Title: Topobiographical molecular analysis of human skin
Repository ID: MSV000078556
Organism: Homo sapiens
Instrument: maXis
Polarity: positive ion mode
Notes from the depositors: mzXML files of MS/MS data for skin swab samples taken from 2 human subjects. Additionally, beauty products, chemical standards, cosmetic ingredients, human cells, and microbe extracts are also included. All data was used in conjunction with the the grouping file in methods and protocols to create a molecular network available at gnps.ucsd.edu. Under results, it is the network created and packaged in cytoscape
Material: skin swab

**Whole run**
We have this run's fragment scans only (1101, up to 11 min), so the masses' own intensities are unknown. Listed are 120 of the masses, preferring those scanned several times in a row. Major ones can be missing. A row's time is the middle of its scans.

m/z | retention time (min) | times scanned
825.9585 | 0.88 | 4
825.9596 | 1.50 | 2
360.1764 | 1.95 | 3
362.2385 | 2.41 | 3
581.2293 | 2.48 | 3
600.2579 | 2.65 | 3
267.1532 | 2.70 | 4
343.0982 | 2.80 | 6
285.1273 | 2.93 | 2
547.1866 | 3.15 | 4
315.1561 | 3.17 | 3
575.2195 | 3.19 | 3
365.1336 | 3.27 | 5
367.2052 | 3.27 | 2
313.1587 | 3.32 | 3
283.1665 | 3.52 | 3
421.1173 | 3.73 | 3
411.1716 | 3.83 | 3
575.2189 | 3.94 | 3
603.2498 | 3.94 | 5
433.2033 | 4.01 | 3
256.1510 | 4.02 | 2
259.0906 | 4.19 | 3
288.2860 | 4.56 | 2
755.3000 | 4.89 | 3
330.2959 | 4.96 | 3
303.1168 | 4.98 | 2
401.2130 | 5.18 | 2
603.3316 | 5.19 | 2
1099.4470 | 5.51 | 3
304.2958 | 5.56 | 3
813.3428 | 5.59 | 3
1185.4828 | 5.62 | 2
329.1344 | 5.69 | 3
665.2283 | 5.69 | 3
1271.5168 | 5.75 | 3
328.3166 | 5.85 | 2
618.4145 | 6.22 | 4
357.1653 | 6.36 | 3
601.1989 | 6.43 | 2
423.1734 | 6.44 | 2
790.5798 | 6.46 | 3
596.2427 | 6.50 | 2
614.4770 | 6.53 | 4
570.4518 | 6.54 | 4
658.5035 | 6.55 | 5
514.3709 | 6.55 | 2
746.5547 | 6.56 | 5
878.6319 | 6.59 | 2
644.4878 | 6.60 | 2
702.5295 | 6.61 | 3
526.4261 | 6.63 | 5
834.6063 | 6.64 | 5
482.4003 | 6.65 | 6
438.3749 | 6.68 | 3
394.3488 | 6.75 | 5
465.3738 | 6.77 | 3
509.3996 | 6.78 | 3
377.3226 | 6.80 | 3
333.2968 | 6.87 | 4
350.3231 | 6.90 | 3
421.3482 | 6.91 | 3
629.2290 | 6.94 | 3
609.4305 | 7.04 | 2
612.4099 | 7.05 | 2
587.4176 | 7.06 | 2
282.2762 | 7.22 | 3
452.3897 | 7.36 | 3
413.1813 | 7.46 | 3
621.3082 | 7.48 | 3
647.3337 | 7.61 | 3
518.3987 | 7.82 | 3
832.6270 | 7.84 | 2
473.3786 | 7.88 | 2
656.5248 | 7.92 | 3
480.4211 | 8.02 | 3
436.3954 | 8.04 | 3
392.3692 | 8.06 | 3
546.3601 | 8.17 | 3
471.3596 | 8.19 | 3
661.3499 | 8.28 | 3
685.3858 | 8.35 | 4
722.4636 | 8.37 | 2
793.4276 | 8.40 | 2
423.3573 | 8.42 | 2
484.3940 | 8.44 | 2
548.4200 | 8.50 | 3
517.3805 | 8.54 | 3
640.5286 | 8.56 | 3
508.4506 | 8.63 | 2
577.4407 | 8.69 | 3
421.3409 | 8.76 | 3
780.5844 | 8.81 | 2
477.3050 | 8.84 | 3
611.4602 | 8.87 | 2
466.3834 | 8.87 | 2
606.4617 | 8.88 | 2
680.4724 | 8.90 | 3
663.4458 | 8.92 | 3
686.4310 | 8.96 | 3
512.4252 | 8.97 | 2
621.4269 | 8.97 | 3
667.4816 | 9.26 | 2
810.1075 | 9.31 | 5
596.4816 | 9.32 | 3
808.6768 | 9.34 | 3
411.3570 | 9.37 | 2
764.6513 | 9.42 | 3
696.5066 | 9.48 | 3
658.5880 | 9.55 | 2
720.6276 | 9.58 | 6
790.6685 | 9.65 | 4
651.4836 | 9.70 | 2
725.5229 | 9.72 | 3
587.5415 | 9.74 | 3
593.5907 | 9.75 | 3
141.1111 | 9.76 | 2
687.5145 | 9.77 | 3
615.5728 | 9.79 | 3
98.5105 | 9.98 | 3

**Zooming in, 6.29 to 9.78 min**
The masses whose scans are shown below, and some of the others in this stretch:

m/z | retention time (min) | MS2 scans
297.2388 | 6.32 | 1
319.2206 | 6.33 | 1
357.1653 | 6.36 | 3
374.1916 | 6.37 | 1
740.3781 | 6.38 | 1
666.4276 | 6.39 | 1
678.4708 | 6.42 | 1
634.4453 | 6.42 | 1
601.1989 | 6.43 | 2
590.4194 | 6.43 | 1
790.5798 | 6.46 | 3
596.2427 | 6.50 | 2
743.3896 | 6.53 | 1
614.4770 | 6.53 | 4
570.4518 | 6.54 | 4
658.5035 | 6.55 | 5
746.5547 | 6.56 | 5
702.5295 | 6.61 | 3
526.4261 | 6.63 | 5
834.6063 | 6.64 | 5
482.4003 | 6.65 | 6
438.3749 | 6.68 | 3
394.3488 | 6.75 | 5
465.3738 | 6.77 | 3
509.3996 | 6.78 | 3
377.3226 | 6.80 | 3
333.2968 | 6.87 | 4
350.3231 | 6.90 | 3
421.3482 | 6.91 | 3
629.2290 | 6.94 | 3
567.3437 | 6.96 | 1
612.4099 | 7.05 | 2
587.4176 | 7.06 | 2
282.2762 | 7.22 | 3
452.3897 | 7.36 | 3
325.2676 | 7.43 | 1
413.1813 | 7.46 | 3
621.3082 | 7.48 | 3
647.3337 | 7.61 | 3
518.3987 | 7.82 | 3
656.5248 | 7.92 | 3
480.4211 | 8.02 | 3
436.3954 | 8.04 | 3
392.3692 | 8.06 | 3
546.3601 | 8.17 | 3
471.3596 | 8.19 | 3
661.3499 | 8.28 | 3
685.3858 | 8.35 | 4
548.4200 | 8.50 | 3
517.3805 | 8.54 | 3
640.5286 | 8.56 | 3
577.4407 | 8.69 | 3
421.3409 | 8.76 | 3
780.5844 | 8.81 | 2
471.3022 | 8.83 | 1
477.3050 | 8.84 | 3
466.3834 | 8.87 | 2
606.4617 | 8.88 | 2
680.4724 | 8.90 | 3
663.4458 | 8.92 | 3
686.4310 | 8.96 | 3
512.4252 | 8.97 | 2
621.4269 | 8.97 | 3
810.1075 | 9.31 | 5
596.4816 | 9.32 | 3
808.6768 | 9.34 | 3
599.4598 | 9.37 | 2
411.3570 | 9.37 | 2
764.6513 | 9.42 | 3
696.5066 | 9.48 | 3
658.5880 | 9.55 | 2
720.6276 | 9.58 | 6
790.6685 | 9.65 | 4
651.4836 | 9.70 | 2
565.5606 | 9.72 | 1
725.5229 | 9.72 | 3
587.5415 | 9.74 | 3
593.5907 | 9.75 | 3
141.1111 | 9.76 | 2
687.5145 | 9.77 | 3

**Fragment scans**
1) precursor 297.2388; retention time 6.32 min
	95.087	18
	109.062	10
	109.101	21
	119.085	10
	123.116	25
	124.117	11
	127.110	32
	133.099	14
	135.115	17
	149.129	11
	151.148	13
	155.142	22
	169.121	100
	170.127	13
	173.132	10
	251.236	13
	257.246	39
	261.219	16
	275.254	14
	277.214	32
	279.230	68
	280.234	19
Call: Best ion formula, uncertain: C18H33O3+. A better scan would help confirm this.
Peak assignments: 279.230: C18H31O2+ (loss of H2O); 261.219: C18H29O+ (loss of 2 H2O); 251.236: C17H31O+ (loss of CH2O2); 169.121: C10H17O2+; 155.142: C10H19O+; 151.148: C11H19+; 135.115: C10H15+; 133.099: C10H13+; 127.110: C8H15O+; 123.116: C9H15+; 119.085: C9H11+; 109.101: C8H13+; 95.087: C7H11+

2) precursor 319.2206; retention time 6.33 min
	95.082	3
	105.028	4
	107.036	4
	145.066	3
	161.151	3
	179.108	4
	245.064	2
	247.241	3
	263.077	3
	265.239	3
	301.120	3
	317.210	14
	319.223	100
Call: Best ion formula, uncertain: C18H32NaO3+. This ion alone may not settle the call.

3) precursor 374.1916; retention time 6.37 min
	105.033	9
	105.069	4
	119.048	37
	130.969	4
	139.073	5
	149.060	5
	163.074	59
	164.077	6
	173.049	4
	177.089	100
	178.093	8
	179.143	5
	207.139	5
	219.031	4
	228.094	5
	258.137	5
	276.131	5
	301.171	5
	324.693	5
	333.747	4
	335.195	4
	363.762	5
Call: Best ion formula, uncertain: C21H28NO5+.
Structure candidates for C21H24O5 [M+NH4]+, most likely first: 3-(3-benzoyloxypropoxy)propyl 4-methylbenzoate, Cc1ccc(C(=O)OCCCOCCCOC(=O)c2ccccc2)cc1: 21%; none of these: 79%
Peak assignments: 207.139: C13H19O2+; 179.143: C12H19O+; 177.089: C11H13O2+; 163.074: C10H11O2+; 149.060: C9H9O2+; 139.073: C8H11O2+; 119.048: C8H7O+; 105.069: C8H9+; 105.033: C7H5O+

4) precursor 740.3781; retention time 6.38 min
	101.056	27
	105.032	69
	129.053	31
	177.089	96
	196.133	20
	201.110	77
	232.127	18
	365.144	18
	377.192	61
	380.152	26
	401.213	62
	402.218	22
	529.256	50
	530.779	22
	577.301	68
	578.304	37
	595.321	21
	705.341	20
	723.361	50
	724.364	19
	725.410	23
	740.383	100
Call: Best ion formula, uncertain: C37H58NO14+. A better scan would help confirm this.
Peak assignments: 740.383: C37H58NO14+ precursor; 723.361: C37H55O14+ (loss of NH3); 705.341: C37H53O13+ (loss of H2O + NH3); 595.321: C35H47O8+; 578.304: C34H44NO7+; 577.301: C31H45O10+; 529.256: C26H41O11+; 380.152: C15H26NO10+; 377.192: C21H29O6+; 365.144: C15H25O10+; 201.110: C10H17O4+; 196.133: C11H18NO2+; 177.089: C11H13O2+; 129.053: C6H9O3+; 105.032: C7H5O+

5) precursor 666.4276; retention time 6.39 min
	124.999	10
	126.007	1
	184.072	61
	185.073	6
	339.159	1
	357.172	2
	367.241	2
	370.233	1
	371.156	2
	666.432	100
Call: Tentatively the lipid PC 25:1;O2 (C33H64NO10P, [M+H]+).
Peak assignments: 666.432: C33H65NO10P+ precursor; 184.072: C5H15NO4P+; 124.999: C2H6O4P+

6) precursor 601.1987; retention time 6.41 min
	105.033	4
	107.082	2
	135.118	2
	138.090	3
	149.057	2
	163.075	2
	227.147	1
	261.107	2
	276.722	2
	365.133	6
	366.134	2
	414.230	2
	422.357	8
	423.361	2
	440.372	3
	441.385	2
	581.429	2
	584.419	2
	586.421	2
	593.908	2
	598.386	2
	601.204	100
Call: Best ion formula, uncertain: C32H34NaO10+. This ion alone may not settle the call.

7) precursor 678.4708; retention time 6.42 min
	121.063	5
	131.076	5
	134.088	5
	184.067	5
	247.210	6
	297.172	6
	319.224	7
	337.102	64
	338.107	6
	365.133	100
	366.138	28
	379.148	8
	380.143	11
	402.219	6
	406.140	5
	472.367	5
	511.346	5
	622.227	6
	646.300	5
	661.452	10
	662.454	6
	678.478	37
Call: Best ion formula, uncertain: C35H68NO11+. A better scan would help confirm this.

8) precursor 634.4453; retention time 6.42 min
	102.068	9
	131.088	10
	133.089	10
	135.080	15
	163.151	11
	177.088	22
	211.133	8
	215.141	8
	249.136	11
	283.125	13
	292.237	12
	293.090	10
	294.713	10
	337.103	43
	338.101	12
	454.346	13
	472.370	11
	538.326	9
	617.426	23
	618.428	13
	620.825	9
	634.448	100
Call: Best ion formula, uncertain: C33H64NO10+. A better scan would help confirm this.

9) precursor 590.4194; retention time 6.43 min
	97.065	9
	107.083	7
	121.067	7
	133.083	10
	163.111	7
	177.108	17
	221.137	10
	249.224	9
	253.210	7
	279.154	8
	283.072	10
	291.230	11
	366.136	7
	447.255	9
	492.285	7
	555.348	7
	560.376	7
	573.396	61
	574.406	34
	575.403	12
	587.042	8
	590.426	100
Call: C31H60NO9+; most likely C31H56O9 as [M+NH4]+. No structure assigned. A better scan would help confirm this.
Structure candidates for C31H56O9 [M+NH4]+, most likely first: CCCCCCCCCc1ccc(OCCOCCOCCOCCOCCOCCOCCOCCO)cc1: 42%; CCCCCCC(C)(C)c1ccc(OCCOCCOCCOCCOCCOCCOCCOCCO)cc1: 3%; none of these: 55%
Peak assignments: 590.426: C31H60NO9+ precursor; 573.396: C31H57O9+ (loss of NH3); 560.376: C29H54NO9+ (loss of C2H6); 447.255: C22H39O9+; 291.230: C19H31O2+; 279.154: C16H23O4+; 163.111: C11H15O+; 107.083: C8H11+; 97.065: C6H9O+

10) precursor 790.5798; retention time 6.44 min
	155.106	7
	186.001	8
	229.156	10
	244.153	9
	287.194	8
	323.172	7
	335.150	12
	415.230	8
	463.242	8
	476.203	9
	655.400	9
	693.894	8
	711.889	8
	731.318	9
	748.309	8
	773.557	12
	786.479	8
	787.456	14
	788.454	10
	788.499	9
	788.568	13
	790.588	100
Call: Best ion formula, uncertain: C39H84NO14+. A better scan would help confirm this.

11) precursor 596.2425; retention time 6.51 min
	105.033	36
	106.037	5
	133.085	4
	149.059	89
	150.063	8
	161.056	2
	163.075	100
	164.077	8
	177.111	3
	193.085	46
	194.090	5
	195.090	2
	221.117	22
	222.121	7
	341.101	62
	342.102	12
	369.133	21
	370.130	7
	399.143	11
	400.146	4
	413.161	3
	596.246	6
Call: C32H38NO10+; most likely C32H34O10 as [M+NH4]+. No structure assigned.
Peak assignments: 596.246: C32H38NO10+ precursor; 399.143: C22H23O7+; 370.130: C20H20NO6+; 369.133: C21H21O6+; 341.101: C19H17O6+; 221.117: C13H17O3+; 193.085: C11H13O3+; 163.075: C10H11O2+; 149.059: C9H9O2+; 105.033: C7H5O+

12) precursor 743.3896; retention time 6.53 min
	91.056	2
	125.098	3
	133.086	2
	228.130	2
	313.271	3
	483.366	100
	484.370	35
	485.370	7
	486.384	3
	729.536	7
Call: Probably PI 25:1;O2, C34H63O15P, as [M+H]+.
Peak assignments: 483.366: C28H51O6+

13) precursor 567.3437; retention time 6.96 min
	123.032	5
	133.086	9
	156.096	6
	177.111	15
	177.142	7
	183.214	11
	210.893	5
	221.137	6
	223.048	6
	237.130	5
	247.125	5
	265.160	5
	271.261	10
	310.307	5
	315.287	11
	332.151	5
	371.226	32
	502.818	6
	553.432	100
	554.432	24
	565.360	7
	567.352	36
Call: Best ion formula, uncertain: C29H52NaO9+. This ion alone may not settle the call. Some main peaks are unassigned, so the spectrum may be mixed.

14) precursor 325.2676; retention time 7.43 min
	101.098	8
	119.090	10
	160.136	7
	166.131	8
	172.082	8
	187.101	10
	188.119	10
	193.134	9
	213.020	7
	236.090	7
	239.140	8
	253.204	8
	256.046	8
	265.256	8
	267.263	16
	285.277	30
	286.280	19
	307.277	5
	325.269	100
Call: Best ion formula, uncertain: C18H38NaO3+. This ion alone may not settle the call.

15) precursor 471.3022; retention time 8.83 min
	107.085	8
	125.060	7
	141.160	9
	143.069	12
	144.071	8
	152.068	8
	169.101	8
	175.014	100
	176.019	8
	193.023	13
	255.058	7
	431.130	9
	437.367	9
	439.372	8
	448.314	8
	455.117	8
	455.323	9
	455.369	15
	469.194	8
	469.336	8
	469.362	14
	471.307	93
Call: [M+Na]+ of C27H44O5; a weak lead is 2-(2-hexadecanoyloxyethoxy)ethyl benzoate, CCCCCCCCCCCCCCCC(=O)OCCOCCOC(=O)c1ccccc1 or something close to it. This ion alone may not settle the call.
Peak assignments: 471.307: C27H44NaO5+ precursor; 169.101: C13H13+; 125.060: C7H9O2+; 107.085: C8H11+

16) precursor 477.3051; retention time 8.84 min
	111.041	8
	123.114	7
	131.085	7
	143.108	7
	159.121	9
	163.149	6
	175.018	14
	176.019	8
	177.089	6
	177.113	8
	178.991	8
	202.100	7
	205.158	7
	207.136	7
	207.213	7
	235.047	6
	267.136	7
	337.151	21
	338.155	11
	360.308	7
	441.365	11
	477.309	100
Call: Best ion formula, uncertain: C26H47NaO4P+. A better scan would help confirm this.

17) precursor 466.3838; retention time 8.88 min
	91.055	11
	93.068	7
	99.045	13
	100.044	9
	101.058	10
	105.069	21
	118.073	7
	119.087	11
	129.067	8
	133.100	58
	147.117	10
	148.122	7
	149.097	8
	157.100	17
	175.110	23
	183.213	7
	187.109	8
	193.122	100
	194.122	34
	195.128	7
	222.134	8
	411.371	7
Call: Best ion formula, uncertain: C28H52NO4+. A better scan would help confirm this.
Peak assignments: 193.122: C12H17O2+; 187.109: C13H15O+; 175.110: C12H15O+; 157.100: C12H13+; 149.097: C10H13O+; 147.117: C11H15+; 133.100: C10H13+; 129.067: C10H9+; 105.069: C8H9+; 101.058: C5H9O2+; 99.045: C5H7O2+; 93.068: C7H9+; 91.055: C7H7+

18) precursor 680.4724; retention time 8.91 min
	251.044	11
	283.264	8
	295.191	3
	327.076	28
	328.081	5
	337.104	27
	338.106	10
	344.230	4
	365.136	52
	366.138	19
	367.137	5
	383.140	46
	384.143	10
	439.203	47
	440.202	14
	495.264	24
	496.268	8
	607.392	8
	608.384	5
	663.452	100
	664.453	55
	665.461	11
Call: [M+NH4]+ of C42H63O4P; best candidate, uncertain: Tris(2,4-di-tert-butylphenyl)phosphate, CC(C)(C)c1ccc(OP(=O)(Oc2ccc(C(C)(C)C)cc2C(C)(C)C)Oc2ccc(C(C)(C)C)cc2C(C)(C)C)c(C(C)(C)C)c1. A better scan would help confirm this.
Structure candidates for C42H63O4P [M+NH4]+, most likely first: Tris(2,4-di-tert-butylphenyl)phosphate, CC(C)(C)c1ccc(OP(=O)(Oc2ccc(C(C)(C)C)cc2C(C)(C)C)Oc2ccc(C(C)(C)C)cc2C(C)(C)C)c(C(C)(C)C)c1: 56%; none of these: 44%
Peak assignments: 663.452: C42H64O4P+ (loss of NH3); 608.384: C37H55NO4P+ (loss of C5H12); 607.392: C38H56O4P+ (loss of C4H11N); 495.264: C30H40O4P+; 439.203: C26H32O4P+; 383.140: C22H24O4P+; 251.044: C12H12O4P+

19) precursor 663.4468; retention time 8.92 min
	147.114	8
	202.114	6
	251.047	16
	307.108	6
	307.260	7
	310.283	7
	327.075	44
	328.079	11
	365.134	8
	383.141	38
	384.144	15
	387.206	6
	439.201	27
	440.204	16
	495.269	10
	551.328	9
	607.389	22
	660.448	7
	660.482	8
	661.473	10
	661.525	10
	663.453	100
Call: Comes out with scan 18, and together they fit one molecule, C42H63O4P, as [M+NH4]+ there and [M+H]+ here. So this ion is probably C42H64O4P+.
Structure candidates for C42H63O4P [M+H]+, most likely first: Tris(2,4-di-tert-butylphenyl)phosphate, CC(C)(C)c1ccc(OP(=O)(Oc2ccc(C(C)(C)C)cc2C(C)(C)C)Oc2ccc(C(C)(C)C)cc2C(C)(C)C)c(C(C)(C)C)c1: 10%; tris[4-(2-methylheptan-2-yl)phenyl] phosphate, CCCCCC(C)(C)c1ccc(OP(=O)(Oc2ccc(C(C)(C)CCCCC)cc2)Oc2ccc(C(C)(C)CCCCC)cc2)cc1: 3%; none of these: 87%
Peak assignments: 663.453: C42H64O4P+ precursor; 607.389: C38H56O4P+ (loss of C4H8); 551.328: C34H48O4P+; 439.201: C26H32O4P+; 387.206: C23H32O3P+; 383.141: C22H24O4P+; 147.114: C11H15+

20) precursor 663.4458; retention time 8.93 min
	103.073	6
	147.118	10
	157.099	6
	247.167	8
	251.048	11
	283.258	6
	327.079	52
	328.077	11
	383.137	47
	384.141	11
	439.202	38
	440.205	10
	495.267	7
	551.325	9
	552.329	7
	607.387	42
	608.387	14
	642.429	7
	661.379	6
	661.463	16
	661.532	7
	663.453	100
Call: Elutes with scan 18, and together they fit one molecule, C42H63O4P, as [M+NH4]+ there and [M+H]+ here. That would make the ion C42H64O4P+.
Peak assignments: 663.453: C42H64O4P+ precursor; 607.387: C38H56O4P+ (loss of C4H8); 551.325: C34H48O4P+; 495.267: C30H40O4P+; 439.202: C26H32O4P+; 383.137: C22H24O4P+; 157.099: C12H13+; 147.118: C11H15+

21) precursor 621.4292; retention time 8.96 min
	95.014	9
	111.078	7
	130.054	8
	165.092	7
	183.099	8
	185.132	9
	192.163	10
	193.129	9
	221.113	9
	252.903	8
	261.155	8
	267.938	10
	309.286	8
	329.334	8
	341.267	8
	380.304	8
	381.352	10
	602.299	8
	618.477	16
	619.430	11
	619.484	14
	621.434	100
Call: Ion formula C34H62NaO8+; adduct and structure open. This ion alone may not settle the call.

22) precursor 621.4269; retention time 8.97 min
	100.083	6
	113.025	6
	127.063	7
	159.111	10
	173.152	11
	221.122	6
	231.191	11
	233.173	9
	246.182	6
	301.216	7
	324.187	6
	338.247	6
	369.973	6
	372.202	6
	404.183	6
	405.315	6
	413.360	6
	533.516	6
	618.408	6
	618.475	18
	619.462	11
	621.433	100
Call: Best ion formula, uncertain: C34H62NaO8+. This ion alone may not settle the call.

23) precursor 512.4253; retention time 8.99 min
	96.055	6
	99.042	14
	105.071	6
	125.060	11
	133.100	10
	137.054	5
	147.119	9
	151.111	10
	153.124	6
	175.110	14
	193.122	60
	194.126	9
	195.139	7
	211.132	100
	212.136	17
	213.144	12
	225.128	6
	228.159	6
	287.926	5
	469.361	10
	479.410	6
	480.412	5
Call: Best ion formula, uncertain: C30H58NO5+.
Peak assignments: 228.159: C12H22NO3+; 225.128: C16H17O+; 211.132: C12H19O3+; 195.139: C12H19O2+; 193.122: C12H17O2+; 175.110: C12H15O+; 151.111: C10H15O+; 133.100: C10H13+; 125.060: C7H9O2+; 99.042: C5H7O2+

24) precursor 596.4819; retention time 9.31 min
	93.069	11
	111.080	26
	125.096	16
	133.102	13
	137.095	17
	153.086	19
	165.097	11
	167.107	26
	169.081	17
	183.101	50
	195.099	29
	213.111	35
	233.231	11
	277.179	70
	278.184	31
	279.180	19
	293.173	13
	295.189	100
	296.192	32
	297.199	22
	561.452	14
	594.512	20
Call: Best ion formula, uncertain: C35H66NO6+. A better scan would help confirm this.
Peak assignments: 561.452: C35H61O5+ (loss of H2O + NH3); 295.189: C17H27O4+; 293.173: C17H25O4+; 277.179: C17H25O3+; 213.111: C11H17O4+; 195.099: C11H15O3+; 183.101: C10H15O3+; 167.107: C10H15O2+; 137.095: C9H13O+; 133.102: C10H13+; 125.096: C8H13O+; 111.080: C7H11O+; 93.069: C7H9+

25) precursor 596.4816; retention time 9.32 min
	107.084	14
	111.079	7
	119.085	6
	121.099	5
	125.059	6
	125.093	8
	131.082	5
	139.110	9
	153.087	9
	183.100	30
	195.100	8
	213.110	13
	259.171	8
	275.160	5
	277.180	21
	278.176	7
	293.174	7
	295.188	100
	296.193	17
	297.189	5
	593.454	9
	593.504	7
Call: Best ion formula, uncertain: C35H66NO6+. A better scan would help confirm this.
Peak assignments: 295.188: C17H27O4+; 293.174: C17H25O4+; 278.176: C16H24NO3+; 277.180: C17H25O3+; 275.160: C17H23O3+; 213.110: C11H17O4+; 195.100: C11H15O3+; 183.100: C10H15O3+; 139.110: C9H15O+; 125.059: C7H9O2+; 121.099: C9H13+; 119.085: C9H11+; 111.079: C7H11O+; 107.084: C8H11+

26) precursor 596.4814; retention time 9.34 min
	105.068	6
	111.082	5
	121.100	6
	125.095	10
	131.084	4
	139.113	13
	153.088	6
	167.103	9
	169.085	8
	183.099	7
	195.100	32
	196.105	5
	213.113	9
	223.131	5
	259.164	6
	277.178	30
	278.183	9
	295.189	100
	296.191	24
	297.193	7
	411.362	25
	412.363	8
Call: Best ion formula, uncertain: C35H66NO6+. A better scan would help confirm this.
Peak assignments: 295.189: C17H27O4+; 277.178: C17H25O3+; 223.131: C13H19O3+; 213.113: C11H17O4+; 195.100: C11H15O3+; 183.099: C10H15O3+; 169.085: C9H13O3+; 139.113: C9H15O+; 131.084: C10H11+; 125.095: C8H13O+; 121.100: C9H13+; 105.068: C8H9+

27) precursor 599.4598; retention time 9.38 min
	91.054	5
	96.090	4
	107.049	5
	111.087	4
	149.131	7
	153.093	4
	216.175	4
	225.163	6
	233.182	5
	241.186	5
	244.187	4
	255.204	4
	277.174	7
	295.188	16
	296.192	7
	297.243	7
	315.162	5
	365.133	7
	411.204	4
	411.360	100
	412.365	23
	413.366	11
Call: Best ion formula, uncertain: C38H63O5+. A better scan would help confirm this.
Peak assignments: 411.360: C29H47O+; 297.243: C18H33O3+; 295.188: C17H27O4+; 225.163: C17H21+; 149.131: C11H17+; 107.049: C7H7O+; 91.054: C7H7+

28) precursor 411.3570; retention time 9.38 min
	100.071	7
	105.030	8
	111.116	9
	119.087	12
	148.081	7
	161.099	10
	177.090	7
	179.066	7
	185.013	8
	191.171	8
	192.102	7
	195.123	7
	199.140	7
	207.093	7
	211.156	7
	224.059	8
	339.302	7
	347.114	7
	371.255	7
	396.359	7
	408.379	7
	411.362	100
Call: Best ion formula, uncertain: C29H47O+. Possibly formed in the source.

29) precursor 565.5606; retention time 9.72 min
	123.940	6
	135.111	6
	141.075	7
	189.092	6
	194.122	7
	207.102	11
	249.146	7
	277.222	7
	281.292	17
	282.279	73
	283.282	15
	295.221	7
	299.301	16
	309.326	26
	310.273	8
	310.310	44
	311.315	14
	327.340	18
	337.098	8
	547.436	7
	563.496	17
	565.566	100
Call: [M+H]+ of C36H72N2O2; a weak lead is N-[2-(hexadecanoylamino)ethyl]octadecanamide, CCCCCCCCCCCCCCCCCC(=O)NCCNC(=O)CCCCCCCCCCCCCCC or something close to it. Likely class: Fatty Acyls. A better scan would help confirm this.
Peak assignments: 565.566: C36H73N2O2+ precursor; 310.310: C20H40NO+; 310.273: C19H36NO2+; 309.326: C20H41N2+; 299.301: C18H39N2O+; 282.279: C18H36NO+; 281.292: C18H37N2+; 135.111: C5H15N2O2+

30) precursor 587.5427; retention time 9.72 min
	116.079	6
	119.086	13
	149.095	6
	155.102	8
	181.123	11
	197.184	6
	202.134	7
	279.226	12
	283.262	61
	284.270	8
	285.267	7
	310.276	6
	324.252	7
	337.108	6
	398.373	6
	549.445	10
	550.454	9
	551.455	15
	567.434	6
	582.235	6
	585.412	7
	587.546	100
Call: Comes out with scan 29, and the two masses fit one molecule, C36H72N2O2, as [M+H]+ there and [M+Na]+ here. [M+Na]+ of C36H72N2O2; a weak lead is N-[2-(hexadecanoylamino)ethyl]octadecanamide, CCCCCCCCCCCCCCCCCC(=O)NCCNC(=O)CCCCCCCCCCCCCCC or something close to it. This ion alone may not settle the call.
Peak assignments: 587.546: C36H72N2NaO2+ precursor; 398.373: C26H49NNa+; 310.276: C19H36NO2+; 283.262: C18H35O2+; 279.226: C16H32NaO2+; 181.123: C11H17O2+; 155.102: C7H16NaO2+; 119.086: C9H11+

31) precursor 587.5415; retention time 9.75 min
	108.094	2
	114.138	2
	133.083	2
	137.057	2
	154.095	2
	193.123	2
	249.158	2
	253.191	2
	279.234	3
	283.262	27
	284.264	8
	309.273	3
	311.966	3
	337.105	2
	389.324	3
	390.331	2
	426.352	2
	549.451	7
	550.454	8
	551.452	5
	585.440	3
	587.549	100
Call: Elutes with scan 29, and together they fit one molecule, C36H72N2O2, as [M+H]+ there and [M+Na]+ here. So this ion is probably C36H72N2NaO2+.

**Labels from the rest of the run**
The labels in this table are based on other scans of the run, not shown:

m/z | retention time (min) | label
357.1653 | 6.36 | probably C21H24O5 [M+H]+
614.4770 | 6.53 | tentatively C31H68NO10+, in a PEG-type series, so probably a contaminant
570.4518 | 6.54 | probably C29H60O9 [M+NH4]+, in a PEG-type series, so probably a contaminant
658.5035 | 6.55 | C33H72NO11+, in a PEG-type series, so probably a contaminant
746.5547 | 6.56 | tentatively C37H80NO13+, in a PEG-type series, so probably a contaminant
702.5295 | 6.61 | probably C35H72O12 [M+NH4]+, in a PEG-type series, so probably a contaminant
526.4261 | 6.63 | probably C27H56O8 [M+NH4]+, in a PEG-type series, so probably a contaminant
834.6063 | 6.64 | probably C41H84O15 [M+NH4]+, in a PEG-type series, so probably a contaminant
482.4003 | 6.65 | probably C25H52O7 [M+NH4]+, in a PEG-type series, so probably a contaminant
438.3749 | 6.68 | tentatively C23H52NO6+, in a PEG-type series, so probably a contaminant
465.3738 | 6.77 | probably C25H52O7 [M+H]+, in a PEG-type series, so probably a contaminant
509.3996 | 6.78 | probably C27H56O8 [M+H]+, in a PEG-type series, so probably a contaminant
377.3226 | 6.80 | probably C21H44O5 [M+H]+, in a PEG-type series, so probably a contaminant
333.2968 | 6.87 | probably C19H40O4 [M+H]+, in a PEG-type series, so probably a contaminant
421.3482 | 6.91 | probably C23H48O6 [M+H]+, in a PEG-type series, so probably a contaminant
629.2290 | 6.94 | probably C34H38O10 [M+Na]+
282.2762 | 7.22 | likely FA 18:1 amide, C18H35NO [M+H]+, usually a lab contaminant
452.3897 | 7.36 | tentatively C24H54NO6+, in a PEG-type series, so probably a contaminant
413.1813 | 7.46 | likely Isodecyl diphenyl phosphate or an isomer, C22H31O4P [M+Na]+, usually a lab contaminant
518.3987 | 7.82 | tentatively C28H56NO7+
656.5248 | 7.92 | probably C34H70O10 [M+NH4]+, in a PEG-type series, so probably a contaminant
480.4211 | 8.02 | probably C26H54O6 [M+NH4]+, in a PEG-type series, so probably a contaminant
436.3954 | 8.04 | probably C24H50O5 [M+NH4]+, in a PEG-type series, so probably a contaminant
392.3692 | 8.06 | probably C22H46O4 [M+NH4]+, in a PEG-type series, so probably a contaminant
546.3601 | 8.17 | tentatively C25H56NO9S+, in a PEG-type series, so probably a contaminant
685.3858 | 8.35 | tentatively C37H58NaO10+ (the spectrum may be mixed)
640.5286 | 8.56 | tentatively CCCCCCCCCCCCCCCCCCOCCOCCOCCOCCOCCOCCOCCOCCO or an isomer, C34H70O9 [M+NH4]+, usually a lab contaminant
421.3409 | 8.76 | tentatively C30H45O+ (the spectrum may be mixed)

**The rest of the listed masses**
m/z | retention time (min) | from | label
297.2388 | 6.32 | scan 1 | tentatively C18H33O3+
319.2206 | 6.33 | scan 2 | tentatively C18H32NaO3+
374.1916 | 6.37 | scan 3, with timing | probably [M+NH4]+ of the molecule that gives 357.1653 (C21H24O5)
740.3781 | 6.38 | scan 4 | tentatively C37H58NO14+
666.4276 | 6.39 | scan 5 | tentatively PC 25:1;O2, C33H64NO10P [M+H]+
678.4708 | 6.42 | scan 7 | tentatively C35H68NO11+
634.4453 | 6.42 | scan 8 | tentatively C33H64NO10+
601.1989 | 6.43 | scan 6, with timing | probably [M+Na]+ of the molecule that gives 596.2427 (C32H34O10)
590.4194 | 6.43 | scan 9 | probably C31H56O9 [M+NH4]+
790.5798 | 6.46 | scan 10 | tentatively C39H84NO14+, in a PEG-type series, so probably a contaminant
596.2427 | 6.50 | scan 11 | probably C32H34O10 [M+NH4]+
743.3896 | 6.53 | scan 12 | likely PI 25:1;O2, C34H63O15P [M+H]+
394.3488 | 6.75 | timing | probably [M+NH4]+ of the molecule that gives 377.3226 (C21H44O5), in a PEG-type series, so probably a contaminant
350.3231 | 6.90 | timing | probably [M+NH4]+ of the molecule that gives 333.2968 (C19H40O4), in a PEG-type series, so probably a contaminant
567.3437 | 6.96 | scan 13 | tentatively C29H52NaO9+ (the spectrum may be mixed)
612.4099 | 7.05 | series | probably a PEG-type polymer or detergent, one of a series with steps of C2H4O
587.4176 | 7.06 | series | probably a PEG-type polymer or detergent, one of a series with steps of C2H4O
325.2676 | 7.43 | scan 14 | tentatively C18H38NaO3+
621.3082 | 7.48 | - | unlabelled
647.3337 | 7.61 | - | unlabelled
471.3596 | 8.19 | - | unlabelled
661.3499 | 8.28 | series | probably a PEG-type polymer or detergent, one of a series with steps of C2H4O
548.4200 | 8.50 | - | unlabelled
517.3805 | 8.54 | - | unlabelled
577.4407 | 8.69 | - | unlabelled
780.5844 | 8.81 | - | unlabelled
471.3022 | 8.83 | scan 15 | tentatively 2-(2-hexadecanoyloxyethoxy)ethyl benzoate or an isomer, C27H44O5 [M+Na]+, usually a lab contaminant
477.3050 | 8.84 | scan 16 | tentatively C26H47NaO4P+
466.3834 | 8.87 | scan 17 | tentatively C28H52NO4+
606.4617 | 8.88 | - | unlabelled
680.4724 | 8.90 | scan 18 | tentatively Tris(2,4-di-tert-butylphenyl)phosphate, C42H63O4P [M+NH4]+, usually a lab contaminant
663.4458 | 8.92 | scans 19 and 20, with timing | probably [M+H]+ of the molecule that gives 680.4724 (tentatively Tris(2,4-di-tert-butylphenyl)phosphate), usually a lab contaminant
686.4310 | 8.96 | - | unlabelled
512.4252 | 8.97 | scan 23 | tentatively C30H58NO5+
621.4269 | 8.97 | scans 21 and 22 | probably C34H62NaO8+
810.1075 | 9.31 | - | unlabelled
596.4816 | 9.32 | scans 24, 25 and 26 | tentatively C35H66NO6+
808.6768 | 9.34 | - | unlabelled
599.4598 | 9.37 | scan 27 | tentatively C38H63O5+
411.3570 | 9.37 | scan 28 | tentatively C29H47O+
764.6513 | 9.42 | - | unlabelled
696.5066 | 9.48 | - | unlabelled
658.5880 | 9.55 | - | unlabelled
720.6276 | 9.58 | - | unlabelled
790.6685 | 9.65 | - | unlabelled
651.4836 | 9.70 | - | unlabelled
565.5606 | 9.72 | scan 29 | tentatively N-[2-(hexadecanoylamino)ethyl]octadecanamide or an isomer, C36H72N2O2 [M+H]+, usually a lab contaminant
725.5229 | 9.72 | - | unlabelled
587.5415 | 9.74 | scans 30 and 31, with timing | probably [M+Na]+ of the molecule that gives 565.5606 (tentatively N-[2-(hexadecanoylamino)ethyl]octadecanamide or an isomer), usually a lab contaminant
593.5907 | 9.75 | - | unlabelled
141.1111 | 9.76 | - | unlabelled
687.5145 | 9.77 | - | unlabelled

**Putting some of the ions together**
- At 6.36 min, 2 masses probably come from one molecule, C21H24O5: 357.1653 [M+H]+ and 374.1916 [M+NH4]+.
- At 6.50 min, 2 masses probably come from one molecule, C32H34O10: 596.2427 [M+NH4]+ and 601.1989 [M+Na]+.
- At 6.80 min, 2 masses probably come from one molecule, C21H44O5, in a PEG-type series, so probably a contaminant: 377.3226 [M+H]+ and 394.3488 [M+NH4]+.
- At 6.87 min, 2 masses probably come from one molecule, C19H40O4, in a PEG-type series, so probably a contaminant: 333.2968 [M+H]+ and 350.3231 [M+NH4]+.
- At 8.90 min, 2 masses probably come from one molecule, tentatively Tris(2,4-di-tert-butylphenyl)phosphate (C42H63O4P), usually a lab contaminant: 680.4724 [M+NH4]+ and 663.4458 [M+H]+.
- At 9.72 min, 2 masses probably come from one molecule, tentatively N-[2-(hexadecanoylamino)ethyl]octadecanamide or an isomer (C36H72N2O2), usually a lab contaminant: 565.5606 [M+H]+ and 587.5415 [M+Na]+.